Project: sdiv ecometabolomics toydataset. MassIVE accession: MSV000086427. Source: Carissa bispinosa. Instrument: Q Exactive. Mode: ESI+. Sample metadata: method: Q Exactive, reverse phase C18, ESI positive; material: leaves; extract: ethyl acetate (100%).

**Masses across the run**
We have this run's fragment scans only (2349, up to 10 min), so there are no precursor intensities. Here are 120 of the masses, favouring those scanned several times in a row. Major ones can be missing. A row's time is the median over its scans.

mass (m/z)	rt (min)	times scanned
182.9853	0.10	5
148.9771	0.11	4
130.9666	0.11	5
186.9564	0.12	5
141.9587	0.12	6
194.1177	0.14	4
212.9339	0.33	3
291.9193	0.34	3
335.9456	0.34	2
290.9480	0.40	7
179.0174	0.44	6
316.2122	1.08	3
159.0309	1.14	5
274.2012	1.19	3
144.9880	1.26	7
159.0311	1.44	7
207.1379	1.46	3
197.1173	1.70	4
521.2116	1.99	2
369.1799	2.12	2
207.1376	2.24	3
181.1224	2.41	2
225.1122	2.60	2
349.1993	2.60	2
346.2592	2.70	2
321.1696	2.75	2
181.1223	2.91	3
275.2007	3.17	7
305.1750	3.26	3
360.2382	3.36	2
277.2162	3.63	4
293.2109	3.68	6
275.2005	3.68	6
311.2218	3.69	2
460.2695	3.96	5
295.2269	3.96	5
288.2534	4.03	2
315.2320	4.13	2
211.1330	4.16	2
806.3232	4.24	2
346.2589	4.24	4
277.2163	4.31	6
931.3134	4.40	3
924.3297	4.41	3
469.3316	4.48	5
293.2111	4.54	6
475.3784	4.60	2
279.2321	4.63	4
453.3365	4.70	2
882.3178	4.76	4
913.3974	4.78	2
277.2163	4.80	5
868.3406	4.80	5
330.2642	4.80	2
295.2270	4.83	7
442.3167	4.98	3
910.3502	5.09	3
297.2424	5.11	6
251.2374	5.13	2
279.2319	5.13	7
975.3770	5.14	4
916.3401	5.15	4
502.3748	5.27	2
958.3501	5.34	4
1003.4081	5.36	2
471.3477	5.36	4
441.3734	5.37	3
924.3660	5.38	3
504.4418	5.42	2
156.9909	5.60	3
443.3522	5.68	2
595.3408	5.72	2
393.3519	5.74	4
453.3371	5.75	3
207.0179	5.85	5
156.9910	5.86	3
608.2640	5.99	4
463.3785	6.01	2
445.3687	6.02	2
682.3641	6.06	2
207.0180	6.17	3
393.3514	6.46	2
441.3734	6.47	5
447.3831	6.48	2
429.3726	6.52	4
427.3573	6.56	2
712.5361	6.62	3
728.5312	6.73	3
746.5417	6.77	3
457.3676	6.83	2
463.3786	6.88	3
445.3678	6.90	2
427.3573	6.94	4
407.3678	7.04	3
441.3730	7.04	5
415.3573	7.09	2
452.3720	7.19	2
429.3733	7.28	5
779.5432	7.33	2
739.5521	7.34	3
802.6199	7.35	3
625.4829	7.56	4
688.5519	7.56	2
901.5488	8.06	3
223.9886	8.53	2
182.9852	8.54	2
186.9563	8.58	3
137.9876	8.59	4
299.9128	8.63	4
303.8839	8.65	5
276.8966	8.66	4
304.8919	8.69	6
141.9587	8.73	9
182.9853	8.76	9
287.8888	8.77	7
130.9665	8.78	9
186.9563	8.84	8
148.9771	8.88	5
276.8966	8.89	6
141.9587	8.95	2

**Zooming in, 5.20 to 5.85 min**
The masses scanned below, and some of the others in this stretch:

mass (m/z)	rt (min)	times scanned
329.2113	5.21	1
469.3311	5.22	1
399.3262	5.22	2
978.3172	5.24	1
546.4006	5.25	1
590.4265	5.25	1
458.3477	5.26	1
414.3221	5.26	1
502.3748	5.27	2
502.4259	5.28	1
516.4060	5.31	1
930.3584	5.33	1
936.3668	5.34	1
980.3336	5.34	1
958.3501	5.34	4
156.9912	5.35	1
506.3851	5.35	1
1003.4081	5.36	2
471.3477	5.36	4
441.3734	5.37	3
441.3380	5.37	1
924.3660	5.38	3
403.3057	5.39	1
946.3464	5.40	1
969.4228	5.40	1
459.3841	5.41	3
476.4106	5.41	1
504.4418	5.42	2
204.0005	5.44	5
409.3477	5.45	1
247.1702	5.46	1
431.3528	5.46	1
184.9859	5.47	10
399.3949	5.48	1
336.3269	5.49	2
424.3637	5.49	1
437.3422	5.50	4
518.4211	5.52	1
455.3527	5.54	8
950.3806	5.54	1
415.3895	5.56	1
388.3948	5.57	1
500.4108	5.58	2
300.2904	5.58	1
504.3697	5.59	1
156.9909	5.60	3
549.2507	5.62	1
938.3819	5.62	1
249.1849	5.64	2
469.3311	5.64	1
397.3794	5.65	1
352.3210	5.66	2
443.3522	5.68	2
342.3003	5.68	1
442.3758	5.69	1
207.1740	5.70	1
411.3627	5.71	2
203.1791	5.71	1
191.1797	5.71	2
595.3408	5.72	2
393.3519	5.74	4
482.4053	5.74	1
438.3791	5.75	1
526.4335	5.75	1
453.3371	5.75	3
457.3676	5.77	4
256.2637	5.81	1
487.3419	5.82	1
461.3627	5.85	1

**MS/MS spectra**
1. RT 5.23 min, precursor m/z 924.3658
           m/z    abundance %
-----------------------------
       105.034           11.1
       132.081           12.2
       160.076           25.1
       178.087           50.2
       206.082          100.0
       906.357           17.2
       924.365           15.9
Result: Neutral losses: H2O to 906.357. Fragments with one fitting formula: 132.081 C9H10N+. No formula scored well. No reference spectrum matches.

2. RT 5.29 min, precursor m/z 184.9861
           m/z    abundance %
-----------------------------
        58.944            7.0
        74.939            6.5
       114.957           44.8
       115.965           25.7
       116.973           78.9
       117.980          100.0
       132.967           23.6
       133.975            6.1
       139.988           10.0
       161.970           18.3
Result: Likely inorganic or metal-containing ion.

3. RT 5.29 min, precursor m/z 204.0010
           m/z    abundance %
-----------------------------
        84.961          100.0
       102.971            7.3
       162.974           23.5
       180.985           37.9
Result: Likely inorganic or metal-containing ion.

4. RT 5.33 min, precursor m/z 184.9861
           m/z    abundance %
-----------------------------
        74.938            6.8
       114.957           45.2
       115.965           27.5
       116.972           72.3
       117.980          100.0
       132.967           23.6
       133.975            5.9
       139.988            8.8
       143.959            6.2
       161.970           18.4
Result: Likely inorganic or metal-containing ion.

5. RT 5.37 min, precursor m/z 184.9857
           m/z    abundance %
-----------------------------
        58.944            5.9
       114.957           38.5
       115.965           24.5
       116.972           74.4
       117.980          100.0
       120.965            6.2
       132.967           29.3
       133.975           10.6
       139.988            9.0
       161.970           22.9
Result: Likely inorganic or metal-containing ion.

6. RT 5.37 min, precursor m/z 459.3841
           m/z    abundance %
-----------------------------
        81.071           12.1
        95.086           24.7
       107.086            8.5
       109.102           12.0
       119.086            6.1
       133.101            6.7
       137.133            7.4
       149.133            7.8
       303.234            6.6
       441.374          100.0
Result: The ion is C30H51O3+.
Annotated peaks:
  441.374 C30H49O2+ (H2O lost)
  303.234 C20H31O2+ (C10H20O lost)
  149.133 C11H17+
  137.133 C10H17+
  133.101 C10H13+
  119.086 C9H11+
  109.102 C8H13+
  107.086 C8H11+
  95.086 C7H11+
  81.071 C6H9+

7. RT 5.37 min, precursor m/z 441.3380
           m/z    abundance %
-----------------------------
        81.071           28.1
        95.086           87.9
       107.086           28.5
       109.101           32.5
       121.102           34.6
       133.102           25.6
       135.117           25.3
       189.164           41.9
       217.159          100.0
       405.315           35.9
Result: Fragments with one fitting formula: 135.117 C10H15+, 133.102 C10H13+, 121.102 C9H13+, 109.101 C8H13+, 107.086 C8H11+, 95.086 C7H11+, 81.071 C6H9+. No formula scored well. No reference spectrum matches.

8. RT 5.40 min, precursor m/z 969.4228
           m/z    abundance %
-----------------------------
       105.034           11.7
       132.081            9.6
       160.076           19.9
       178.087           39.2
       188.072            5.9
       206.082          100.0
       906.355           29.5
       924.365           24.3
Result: Neutral losses: C2H7N to 924.365. Fragments with one fitting formula: 132.081 C9H10N+. No formula scored well. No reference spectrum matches.

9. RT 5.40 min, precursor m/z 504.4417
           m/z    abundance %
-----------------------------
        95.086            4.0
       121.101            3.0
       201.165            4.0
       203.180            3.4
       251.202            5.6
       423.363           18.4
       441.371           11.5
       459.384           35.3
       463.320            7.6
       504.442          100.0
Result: The ion is C32H58NO3+.
Annotated peaks:
  504.442 C32H58NO3+ precursor
  459.384 C30H51O3+ (C2H7N lost)
  423.363 C30H47O+
  251.202 C16H27O2+
  203.180 C15H23+
  201.165 C15H21+
  121.101 C9H13+
  95.086 C7H11+

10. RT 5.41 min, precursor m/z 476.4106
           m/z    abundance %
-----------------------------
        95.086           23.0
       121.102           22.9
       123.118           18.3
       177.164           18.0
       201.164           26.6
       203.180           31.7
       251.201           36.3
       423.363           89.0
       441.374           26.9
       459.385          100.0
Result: Tentative composition C30H54NO3+.
Annotated peaks:
  459.385 C30H51O3+ (NH3 lost)
  441.374 C30H49O2+ (H2O + NH3 lost)
  423.363 C30H47O+ (2 H2O + NH3 lost)
  251.201 C16H27O2+
  203.180 C15H23+
  201.164 C15H21+
  177.164 C13H21+
  123.118 C9H15+
  121.102 C9H13+
  95.086 C7H11+

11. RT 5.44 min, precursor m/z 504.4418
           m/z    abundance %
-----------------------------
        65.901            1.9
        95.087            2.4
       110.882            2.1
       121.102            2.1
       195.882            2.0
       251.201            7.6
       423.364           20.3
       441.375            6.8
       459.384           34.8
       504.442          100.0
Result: The ion is C32H58NO3+.
Annotated peaks:
  504.442 C32H58NO3+ precursor
  459.384 C30H51O3+ (C2H7N lost)
  441.375 C30H49O2+
  423.364 C30H47O+
  251.201 C16H27O2+
  121.102 C9H13+
  95.087 C7H11+

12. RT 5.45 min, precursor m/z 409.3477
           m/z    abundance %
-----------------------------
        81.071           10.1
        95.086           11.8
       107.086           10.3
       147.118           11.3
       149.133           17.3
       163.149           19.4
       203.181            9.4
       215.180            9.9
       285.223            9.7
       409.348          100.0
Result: The ion is C29H45O+.
Annotated peaks:
  409.348 C29H45O+ precursor
  285.223 C20H29O+ (C9H16 lost)
  215.180 C16H23+ (C13H22O lost)
  203.181 C15H23+
  163.149 C12H19+
  149.133 C11H17+
  147.118 C11H15+
  107.086 C8H11+
  95.086 C7H11+
  81.071 C6H9+

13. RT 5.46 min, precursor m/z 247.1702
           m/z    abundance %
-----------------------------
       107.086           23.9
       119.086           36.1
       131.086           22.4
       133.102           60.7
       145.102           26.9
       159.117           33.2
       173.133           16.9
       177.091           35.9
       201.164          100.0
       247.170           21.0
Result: The ion is C16H23O2+.
Annotated peaks:
  247.170 C16H23O2+ precursor
  201.164 C15H21+ (CH2O2 lost)
  177.091 C11H13O2+ (C5H10 lost)
  173.133 C13H17+ (C3H6O2 lost)
  159.117 C12H15+ (C4H8O2 lost)
  145.102 C11H13+ (C5H10O2 lost)
  133.102 C10H13+ (C6H10O2 lost)
  131.086 C10H11+ (C6H12O2 lost)
  119.086 C9H11+ (C7H12O2 lost)
  107.086 C8H11+ (C8H12O2 lost)

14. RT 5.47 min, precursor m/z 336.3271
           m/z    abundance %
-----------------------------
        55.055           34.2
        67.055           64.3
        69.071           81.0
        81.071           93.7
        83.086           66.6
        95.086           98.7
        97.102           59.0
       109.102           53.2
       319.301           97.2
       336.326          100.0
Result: The ion is C22H42NO+.
Annotated peaks:
  336.326 C22H42NO+ precursor
  319.301 C22H39O+ (NH3 lost)
  109.102 C8H13+
  97.102 C7H13+
  95.086 C7H11+
  83.086 C6H11+
  81.071 C6H9+
  69.071 C5H9+
  67.055 C5H7+
  55.055 C4H7+

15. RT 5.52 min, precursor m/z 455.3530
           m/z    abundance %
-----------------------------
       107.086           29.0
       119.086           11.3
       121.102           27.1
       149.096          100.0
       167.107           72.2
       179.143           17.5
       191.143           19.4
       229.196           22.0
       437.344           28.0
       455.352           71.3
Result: The ion is C30H47O3+.
Annotated peaks:
  455.352 C30H47O3+ precursor
  437.344 C30H45O2+ (H2O lost)
  229.196 C17H25+
  191.143 C13H19O+
  179.143 C12H19O+
  167.107 C10H15O2+
  149.096 C10H13O+
  121.102 C9H13+
  119.086 C9H11+
  107.086 C8H11+

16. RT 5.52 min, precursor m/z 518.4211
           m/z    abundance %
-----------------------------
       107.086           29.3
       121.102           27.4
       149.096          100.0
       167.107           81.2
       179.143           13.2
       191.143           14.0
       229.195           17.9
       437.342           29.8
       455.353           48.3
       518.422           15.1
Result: Tentative composition C32H56NO4+.
Annotated peaks:
  518.422 C32H56NO4+ precursor
  455.353 C30H47O3+
  437.342 C30H45O2+
  229.195 C17H25+
  191.143 C13H19O+
  179.143 C12H19O+
  167.107 C10H15O2+
  149.096 C10H13O+
  121.102 C9H13+
  107.086 C8H11+

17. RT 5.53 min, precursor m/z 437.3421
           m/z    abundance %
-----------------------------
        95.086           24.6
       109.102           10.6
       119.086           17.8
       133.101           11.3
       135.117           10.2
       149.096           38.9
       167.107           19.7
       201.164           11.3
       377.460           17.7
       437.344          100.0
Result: The ion is C30H45O2+.
Annotated peaks:
  437.344 C30H45O2+ precursor
  201.164 C15H21+
  167.107 C10H15O2+
  149.096 C10H13O+
  135.117 C10H15+
  133.101 C10H13+
  119.086 C9H11+
  109.102 C8H13+
  95.086 C7H11+

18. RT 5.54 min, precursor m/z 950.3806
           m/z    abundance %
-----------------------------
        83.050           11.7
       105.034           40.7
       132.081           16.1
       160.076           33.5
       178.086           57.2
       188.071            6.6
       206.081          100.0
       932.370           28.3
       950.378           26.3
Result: Neutral losses: H2O to 932.370. Fragments with one fitting formula: 132.081 C9H10N+, 83.050 C5H7O+. No formula scored well. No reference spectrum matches.

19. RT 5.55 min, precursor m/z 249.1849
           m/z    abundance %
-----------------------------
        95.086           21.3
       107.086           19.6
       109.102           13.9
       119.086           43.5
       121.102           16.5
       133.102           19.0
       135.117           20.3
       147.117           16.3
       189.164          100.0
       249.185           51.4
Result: The ion is C16H25O2+.
Annotated peaks:
  249.185 C16H25O2+ precursor
  189.164 C14H21+ (C2H4O2 lost)
  147.117 C11H15+ (C5H10O2 lost)
  135.117 C10H15+ (C6H10O2 lost)
  133.102 C10H13+ (C6H12O2 lost)
  121.102 C9H13+ (C7H12O2 lost)
  119.086 C9H11+ (C7H14O2 lost)
  109.102 C8H13+ (C8H12O2 lost)
  107.086 C8H11+ (C8H14O2 lost)
  95.086 C7H11+ (C9H14O2 lost)

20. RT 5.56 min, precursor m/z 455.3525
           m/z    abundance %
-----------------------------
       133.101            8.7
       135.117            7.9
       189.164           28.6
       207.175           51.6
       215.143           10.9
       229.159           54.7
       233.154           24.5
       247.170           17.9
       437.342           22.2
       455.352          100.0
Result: The ion is C30H47O3+.
Annotated peaks:
  455.352 C30H47O3+ precursor
  437.342 C30H45O2+ (H2O lost)
  247.170 C16H23O2+
  233.154 C15H21O2+
  229.159 C16H21O+
  215.143 C15H19O+
  207.175 C14H23O+
  189.164 C14H21+
  135.117 C10H15+
  133.101 C10H13+

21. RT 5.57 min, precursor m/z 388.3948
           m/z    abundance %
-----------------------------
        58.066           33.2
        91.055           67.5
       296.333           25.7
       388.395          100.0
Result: [M]+ of C27H50N: N-Benzyldimethylstearyl ammonium, CCCCCCCCCCCCCCCCCC[N+](C)(C)Cc1ccccc1, or an isomer much like it. Class: Benzene and substituted derivatives.
Annotated peaks:
  388.395 C27H50N+ precursor
  296.333 C20H42N+ (C7H8 lost)
  91.055 C7H7+
  58.066 C3H8N+

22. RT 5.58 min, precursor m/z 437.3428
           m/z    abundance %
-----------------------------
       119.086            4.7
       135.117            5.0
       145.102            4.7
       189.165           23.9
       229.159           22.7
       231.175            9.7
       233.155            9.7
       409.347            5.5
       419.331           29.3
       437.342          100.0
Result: The ion is C30H45O2+.
Annotated peaks:
  437.342 C30H45O2+ precursor
  419.331 C30H43O+ (H2O lost)
  409.347 C29H45O+ (CO lost)
  233.155 C15H21O2+
  231.175 C16H23O+
  229.159 C16H21O+
  189.165 C14H21+
  145.102 C11H13+
  135.117 C10H15+
  119.086 C9H11+

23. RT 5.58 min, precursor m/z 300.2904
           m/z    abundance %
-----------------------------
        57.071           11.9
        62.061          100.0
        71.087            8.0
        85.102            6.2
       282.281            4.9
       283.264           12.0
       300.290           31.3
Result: [M+H]+, C18H37NO2, CCCCCCCCCCCCCCCC(=O)NCCO, Palmitoylethanolamide [level 2] Chain isomers are possible.
Annotated peaks:
  300.290 C18H38NO2+ precursor
  283.264 C18H35O2+ (NH3 lost)
  282.281 C18H36NO+ (H2O lost)
  85.102 C6H13+
  71.087 C5H11+
  62.061 C2H8NO+
  57.071 C4H9+

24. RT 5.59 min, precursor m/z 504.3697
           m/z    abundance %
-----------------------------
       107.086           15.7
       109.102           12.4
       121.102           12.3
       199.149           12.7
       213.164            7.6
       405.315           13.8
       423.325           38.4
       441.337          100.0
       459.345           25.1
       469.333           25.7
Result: Tentative composition C30H50NO5+.
Annotated peaks:
  469.333 C30H45O4+ (H2O + NH3 lost)
  441.337 C29H45O3+ (CH5NO2 lost)
  405.315 C29H41O+
  213.164 C16H21+
  199.149 C15H19+
  121.102 C9H13+
  109.102 C8H13+
  107.086 C8H11+

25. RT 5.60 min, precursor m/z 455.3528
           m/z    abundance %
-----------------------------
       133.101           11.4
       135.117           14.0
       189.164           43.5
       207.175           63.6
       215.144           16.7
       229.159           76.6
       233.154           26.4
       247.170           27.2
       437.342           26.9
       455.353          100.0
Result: The ion is C30H47O3+. Class: Prenol lipids.
Annotated peaks:
  455.353 C30H47O3+ precursor
  437.342 C30H45O2+ (H2O lost)
  247.170 C16H23O2+
  233.154 C15H21O2+
  229.159 C16H21O+
  215.144 C15H19O+
  207.175 C14H23O+
  189.164 C14H21+
  135.117 C10H15+
  133.101 C10H13+

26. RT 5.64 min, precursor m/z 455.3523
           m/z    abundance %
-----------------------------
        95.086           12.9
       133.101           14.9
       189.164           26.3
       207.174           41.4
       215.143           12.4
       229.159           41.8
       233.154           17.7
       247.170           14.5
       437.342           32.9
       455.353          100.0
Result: The ion is C30H47O3+.
Annotated peaks:
  455.353 C30H47O3+ precursor
  437.342 C30H45O2+ (H2O lost)
  247.170 C16H23O2+
  233.154 C15H21O2+
  229.159 C16H21O+
  215.143 C15H19O+
  207.174 C14H23O+
  189.164 C14H21+
  133.101 C10H13+
  95.086 C7H11+

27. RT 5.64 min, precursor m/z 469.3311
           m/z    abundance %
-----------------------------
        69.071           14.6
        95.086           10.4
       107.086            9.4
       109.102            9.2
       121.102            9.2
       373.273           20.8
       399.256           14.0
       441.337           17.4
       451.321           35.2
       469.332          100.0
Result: The ion is C30H45O4+.
Annotated peaks:
  469.332 C30H45O4+ precursor
  451.321 C30H43O3+ (H2O lost)
  441.337 C29H45O3+ (CO lost)
  399.256 C25H35O4+ (C5H10 lost)
  121.102 C9H13+
  109.102 C8H13+
  107.086 C8H11+
  95.086 C7H11+
  69.071 C5H9+

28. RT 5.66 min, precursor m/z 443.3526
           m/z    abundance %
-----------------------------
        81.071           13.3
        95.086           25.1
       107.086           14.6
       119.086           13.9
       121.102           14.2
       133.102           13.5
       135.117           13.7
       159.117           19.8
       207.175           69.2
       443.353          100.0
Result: The ion is C29H47O3+. May be an in-source fragment.
Annotated peaks:
  443.353 C29H47O3+ precursor
  207.175 C14H23O+
  159.117 C12H15+
  135.117 C10H15+
  133.102 C10H13+
  121.102 C9H13+
  119.086 C9H11+
  107.086 C8H11+
  95.086 C7H11+
  81.071 C6H9+

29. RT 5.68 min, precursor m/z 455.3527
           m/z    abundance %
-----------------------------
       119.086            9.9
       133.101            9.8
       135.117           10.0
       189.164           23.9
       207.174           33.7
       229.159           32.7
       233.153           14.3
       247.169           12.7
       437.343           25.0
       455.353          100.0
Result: The ion is C30H47O3+.
Annotated peaks:
  455.353 C30H47O3+ precursor
  437.343 C30H45O2+ (H2O lost)
  247.169 C16H23O2+
  233.153 C15H21O2+
  229.159 C16H21O+
  207.174 C14H23O+
  189.164 C14H21+
  135.117 C10H15+
  133.101 C10H13+
  119.086 C9H11+

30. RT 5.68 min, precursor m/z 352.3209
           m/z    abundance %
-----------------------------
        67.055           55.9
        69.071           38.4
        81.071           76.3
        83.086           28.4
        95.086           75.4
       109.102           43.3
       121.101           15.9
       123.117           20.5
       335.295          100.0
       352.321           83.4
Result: The ion is C22H42NO2+.
Annotated peaks:
  352.321 C22H42NO2+ precursor
  335.295 C22H39O2+ (NH3 lost)
  123.117 C9H15+
  121.101 C9H13+
  109.102 C8H13+
  95.086 C7H11+
  83.086 C6H11+
  81.071 C6H9+
  69.071 C5H9+
  67.055 C5H7+

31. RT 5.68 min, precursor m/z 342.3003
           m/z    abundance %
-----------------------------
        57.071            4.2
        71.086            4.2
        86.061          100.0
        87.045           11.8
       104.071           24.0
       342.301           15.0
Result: [M+H]+ of GABA-C16:0 (C20H39NO3); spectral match. CCCCCCCCCCCCCCCC(=O)NCCCC(=O)O The spectrum does not separate it from N-Stearoylglycine.
Annotated peaks:
  342.301 C20H40NO3+ precursor
  104.071 C4H10NO2+
  87.045 C4H7O2+
  86.061 C4H8NO+
  71.086 C5H11+
  57.071 C4H9+

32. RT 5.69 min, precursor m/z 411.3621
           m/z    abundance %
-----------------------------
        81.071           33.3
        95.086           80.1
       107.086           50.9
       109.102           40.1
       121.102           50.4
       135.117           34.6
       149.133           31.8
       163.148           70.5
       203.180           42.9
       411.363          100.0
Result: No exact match. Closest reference: Katonic acid methyl ester, COC(=O)C1(C)CCC2(C)CCC3(C)C(=CCC4C5(C)CCC(O)C(C)(C)C5CCC43C)C2C1 ([M+H-H2O]+ 453.3727), shifted by -42.0106 (-C2H2O). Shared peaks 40, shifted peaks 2. Ion formula C29H47O+.
Annotated peaks:
  411.363 C29H47O+ precursor
  203.180 C15H23+
  163.148 C12H19+
  149.133 C11H17+
  135.117 C10H15+
  121.102 C9H13+
  109.102 C8H13+
  107.086 C8H11+
  95.086 C7H11+
  81.071 C6H9+

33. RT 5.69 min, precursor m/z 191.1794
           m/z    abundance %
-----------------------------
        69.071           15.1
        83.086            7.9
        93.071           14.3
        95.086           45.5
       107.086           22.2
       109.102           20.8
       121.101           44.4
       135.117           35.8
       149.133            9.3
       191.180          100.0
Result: The ion is C14H23+.
Annotated peaks:
  191.180 C14H23+ precursor
  149.133 C11H17+ (C3H6 lost)
  135.117 C10H15+ (C4H8 lost)
  121.101 C9H13+ (C5H10 lost)
  109.102 C8H13+ (C6H10 lost)
  107.086 C8H11+ (C6H12 lost)
  95.086 C7H11+ (C7H12 lost)
  93.071 C7H9+ (C7H14 lost)
  83.086 C6H11+ (C8H12 lost)
  69.071 C5H9+ (C9H14 lost)

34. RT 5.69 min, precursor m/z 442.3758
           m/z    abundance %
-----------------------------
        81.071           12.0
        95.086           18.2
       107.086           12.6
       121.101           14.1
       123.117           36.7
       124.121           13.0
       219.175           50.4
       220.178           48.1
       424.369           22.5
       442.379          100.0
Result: Fragments with one fitting formula: 123.117 C9H15+, 121.101 C9H13+, 107.086 C8H11+, 95.086 C7H11+, 81.071 C6H9+. No formula scored well. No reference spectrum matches.

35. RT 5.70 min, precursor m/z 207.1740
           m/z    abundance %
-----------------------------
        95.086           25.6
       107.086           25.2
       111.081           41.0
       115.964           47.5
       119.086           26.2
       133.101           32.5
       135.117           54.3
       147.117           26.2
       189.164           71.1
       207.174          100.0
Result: The ion is C14H23O+.
Annotated peaks:
  207.174 C14H23O+ precursor
  189.164 C14H21+ (H2O lost)
  147.117 C11H15+ (C3H8O lost)
  135.117 C10H15+ (C4H8O lost)
  133.101 C10H13+ (C4H10O lost)
  119.086 C9H11+ (C5H12O lost)
  111.081 C7H11O+ (C7H12 lost)
  107.086 C8H11+ (C6H12O lost)
  95.086 C7H11+ (C7H12O lost)

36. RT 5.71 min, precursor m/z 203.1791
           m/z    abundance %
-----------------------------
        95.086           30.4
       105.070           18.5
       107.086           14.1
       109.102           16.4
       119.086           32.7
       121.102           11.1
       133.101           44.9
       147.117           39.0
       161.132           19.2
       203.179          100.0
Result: The ion is C15H23+.
Annotated peaks:
  203.179 C15H23+ precursor
  161.132 C12H17+ (C3H6 lost)
  147.117 C11H15+ (C4H8 lost)
  133.101 C10H13+ (C5H10 lost)
  121.102 C9H13+ (C6H10 lost)
  119.086 C9H11+ (C6H12 lost)
  109.102 C8H13+ (C7H10 lost)
  107.086 C8H11+ (C7H12 lost)
  105.070 C8H9+ (C7H14 lost)
  95.086 C7H11+ (C8H12 lost)

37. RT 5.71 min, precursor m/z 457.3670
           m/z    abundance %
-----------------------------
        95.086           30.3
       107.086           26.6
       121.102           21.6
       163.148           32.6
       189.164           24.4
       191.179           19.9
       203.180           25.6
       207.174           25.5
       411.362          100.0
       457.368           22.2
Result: C30H49O3+; most likely C30H48O3 as [M+H]+. No structure assigned.
Annotated peaks:
  457.368 C30H49O3+ precursor
  411.362 C29H47O+ (CH2O2 lost)
  207.174 C14H23O+
  203.180 C15H23+
  191.179 C14H23+
  189.164 C14H21+
  163.148 C12H19+
  121.102 C9H13+
  107.086 C8H11+
  95.086 C7H11+

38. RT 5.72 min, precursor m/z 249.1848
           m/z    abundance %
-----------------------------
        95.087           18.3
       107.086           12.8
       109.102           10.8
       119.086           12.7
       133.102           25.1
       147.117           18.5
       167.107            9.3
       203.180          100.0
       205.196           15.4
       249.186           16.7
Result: The ion is C16H25O2+.
Annotated peaks:
  249.186 C16H25O2+ precursor
  205.196 C15H25+ (CO2 lost)
  203.180 C15H23+ (CH2O2 lost)
  167.107 C10H15O2+ (C6H10 lost)
  147.117 C11H15+ (C5H10O2 lost)
  133.102 C10H13+ (C6H12O2 lost)
  119.086 C9H11+ (C7H14O2 lost)
  109.102 C8H13+ (C8H12O2 lost)
  107.086 C8H11+ (C8H14O2 lost)
  95.087 C7H11+ (C9H14O2 lost)

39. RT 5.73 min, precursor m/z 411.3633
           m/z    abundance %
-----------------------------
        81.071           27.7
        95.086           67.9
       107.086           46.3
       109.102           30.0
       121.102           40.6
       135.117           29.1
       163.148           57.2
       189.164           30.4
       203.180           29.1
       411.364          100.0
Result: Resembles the [M+H-H2O]+ spectrum of Katonic acid methyl ester (COC(=O)C1(C)CCC2(C)CCC3(C)C(=CCC4C5(C)CCC(O)C(C)(C)C5CCC43C)C2C1, m/z 453.3727); the precursor differs by -C2H2O. (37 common, 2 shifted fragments) That gives C29H47O+.
Annotated peaks:
  411.364 C29H47O+ precursor
  203.180 C15H23+
  189.164 C14H21+
  163.148 C12H19+
  135.117 C10H15+
  121.102 C9H13+
  109.102 C8H13+
  107.086 C8H11+
  95.086 C7H11+
  81.071 C6H9+

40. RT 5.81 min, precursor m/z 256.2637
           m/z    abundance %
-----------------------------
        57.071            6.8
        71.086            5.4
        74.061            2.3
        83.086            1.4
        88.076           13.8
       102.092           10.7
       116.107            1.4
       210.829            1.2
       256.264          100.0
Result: Level 2: Palmitamide | C16H33NO | [M+H]+ | CCCCCCCCCCCCCCCC(N)=O The spectrum does not place double bonds or branches.
Annotated peaks:
  256.264 C16H34NO+ precursor
  116.107 C6H14NO+ (C10H20 lost)
  102.092 C5H12NO+ (C11H22 lost)
  88.076 C4H10NO+ (C12H24 lost)
  83.086 C6H11+ (C10H23NO lost)
  74.061 C3H8NO+ (C13H26 lost)
  71.086 C5H11+ (C11H23NO lost)
  57.071 C4H9+ (C12H25NO lost)

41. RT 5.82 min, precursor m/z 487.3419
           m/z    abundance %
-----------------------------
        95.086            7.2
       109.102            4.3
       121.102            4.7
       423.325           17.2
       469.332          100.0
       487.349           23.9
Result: C30H47O5+; most likely C30H46O5 as [M+H]+. No structure assigned.
Annotated peaks:
  487.349 C30H47O5+ precursor
  469.332 C30H45O4+ (H2O lost)
  121.102 C9H13+
  109.102 C8H13+
  95.086 C7H11+

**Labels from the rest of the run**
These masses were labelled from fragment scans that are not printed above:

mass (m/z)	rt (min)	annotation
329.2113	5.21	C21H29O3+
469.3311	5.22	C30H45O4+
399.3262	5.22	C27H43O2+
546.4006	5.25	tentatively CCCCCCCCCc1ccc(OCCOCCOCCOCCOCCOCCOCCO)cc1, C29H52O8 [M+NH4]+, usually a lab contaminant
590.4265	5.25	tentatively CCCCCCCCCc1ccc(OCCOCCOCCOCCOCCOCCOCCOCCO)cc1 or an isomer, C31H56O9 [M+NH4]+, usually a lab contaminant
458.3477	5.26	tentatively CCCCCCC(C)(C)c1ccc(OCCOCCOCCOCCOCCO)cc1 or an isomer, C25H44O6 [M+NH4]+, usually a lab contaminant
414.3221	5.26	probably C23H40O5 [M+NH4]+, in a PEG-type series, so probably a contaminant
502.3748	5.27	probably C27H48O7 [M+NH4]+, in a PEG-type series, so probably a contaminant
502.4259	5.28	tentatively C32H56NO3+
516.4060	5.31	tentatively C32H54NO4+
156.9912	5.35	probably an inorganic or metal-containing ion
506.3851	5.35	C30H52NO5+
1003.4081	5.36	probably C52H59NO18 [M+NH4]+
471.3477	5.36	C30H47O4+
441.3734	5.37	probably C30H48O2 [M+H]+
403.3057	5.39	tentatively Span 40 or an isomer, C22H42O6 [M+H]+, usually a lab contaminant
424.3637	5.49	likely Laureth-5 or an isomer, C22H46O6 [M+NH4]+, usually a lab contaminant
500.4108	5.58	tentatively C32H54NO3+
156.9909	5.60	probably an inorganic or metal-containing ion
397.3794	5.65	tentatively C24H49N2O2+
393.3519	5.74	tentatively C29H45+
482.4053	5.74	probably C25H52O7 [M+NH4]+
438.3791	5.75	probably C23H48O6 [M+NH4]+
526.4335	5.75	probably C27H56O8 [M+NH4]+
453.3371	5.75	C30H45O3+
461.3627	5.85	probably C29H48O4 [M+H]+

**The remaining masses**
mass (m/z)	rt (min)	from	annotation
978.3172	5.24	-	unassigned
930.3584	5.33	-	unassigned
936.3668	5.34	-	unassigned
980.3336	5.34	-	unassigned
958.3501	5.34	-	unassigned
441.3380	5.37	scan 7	unassigned
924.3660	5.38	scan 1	unassigned
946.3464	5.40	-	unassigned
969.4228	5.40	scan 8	unassigned
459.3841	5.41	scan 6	C30H51O3+
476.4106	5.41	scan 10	tentatively C30H54NO3+
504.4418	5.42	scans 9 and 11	C32H58NO3+
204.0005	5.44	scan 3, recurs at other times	probably an inorganic or metal-containing ion (perhaps background, or a peak's tail)
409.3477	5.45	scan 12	C29H45O+
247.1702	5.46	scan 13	C16H23O2+
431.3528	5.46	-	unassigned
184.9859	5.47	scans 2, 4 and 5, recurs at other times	probably an inorganic or metal-containing ion (perhaps background, or a peak's tail)
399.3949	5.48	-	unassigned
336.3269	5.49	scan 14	C22H42NO+
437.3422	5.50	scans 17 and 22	C30H45O2+
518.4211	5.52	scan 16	tentatively C32H56NO4+
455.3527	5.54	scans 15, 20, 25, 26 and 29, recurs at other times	C30H47O3+ (perhaps background, or a peak's tail)
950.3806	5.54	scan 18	unassigned
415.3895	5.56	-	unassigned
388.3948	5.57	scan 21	N-Benzyldimethylstearyl ammonium or an isomer, C27H50N [M]+, usually a lab contaminant
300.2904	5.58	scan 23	putatively Palmitoylethanolamide or an isomer, C18H37NO2 [M+H]+
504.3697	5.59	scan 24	tentatively C30H50NO5+
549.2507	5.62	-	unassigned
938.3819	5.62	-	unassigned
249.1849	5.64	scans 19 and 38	C16H25O2+
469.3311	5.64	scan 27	C30H45O4+
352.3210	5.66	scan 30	C22H42NO2+
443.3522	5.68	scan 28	C29H47O3+
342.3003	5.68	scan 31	putatively GABA-C16:0 or an isomer, C20H39NO3 [M+H]+
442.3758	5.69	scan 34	unassigned
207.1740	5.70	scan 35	C14H23O+
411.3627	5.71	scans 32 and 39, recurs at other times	C29H47O+ (perhaps background, or a peak's tail)
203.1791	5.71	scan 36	C15H23+
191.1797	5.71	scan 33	C14H23+
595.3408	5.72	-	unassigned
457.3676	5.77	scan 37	probably C30H48O3 [M+H]+
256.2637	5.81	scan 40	putatively Palmitamide or an isomer, C16H33NO [M+H]+, usually a lab contaminant
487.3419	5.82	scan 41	probably C30H46O5 [M+H]+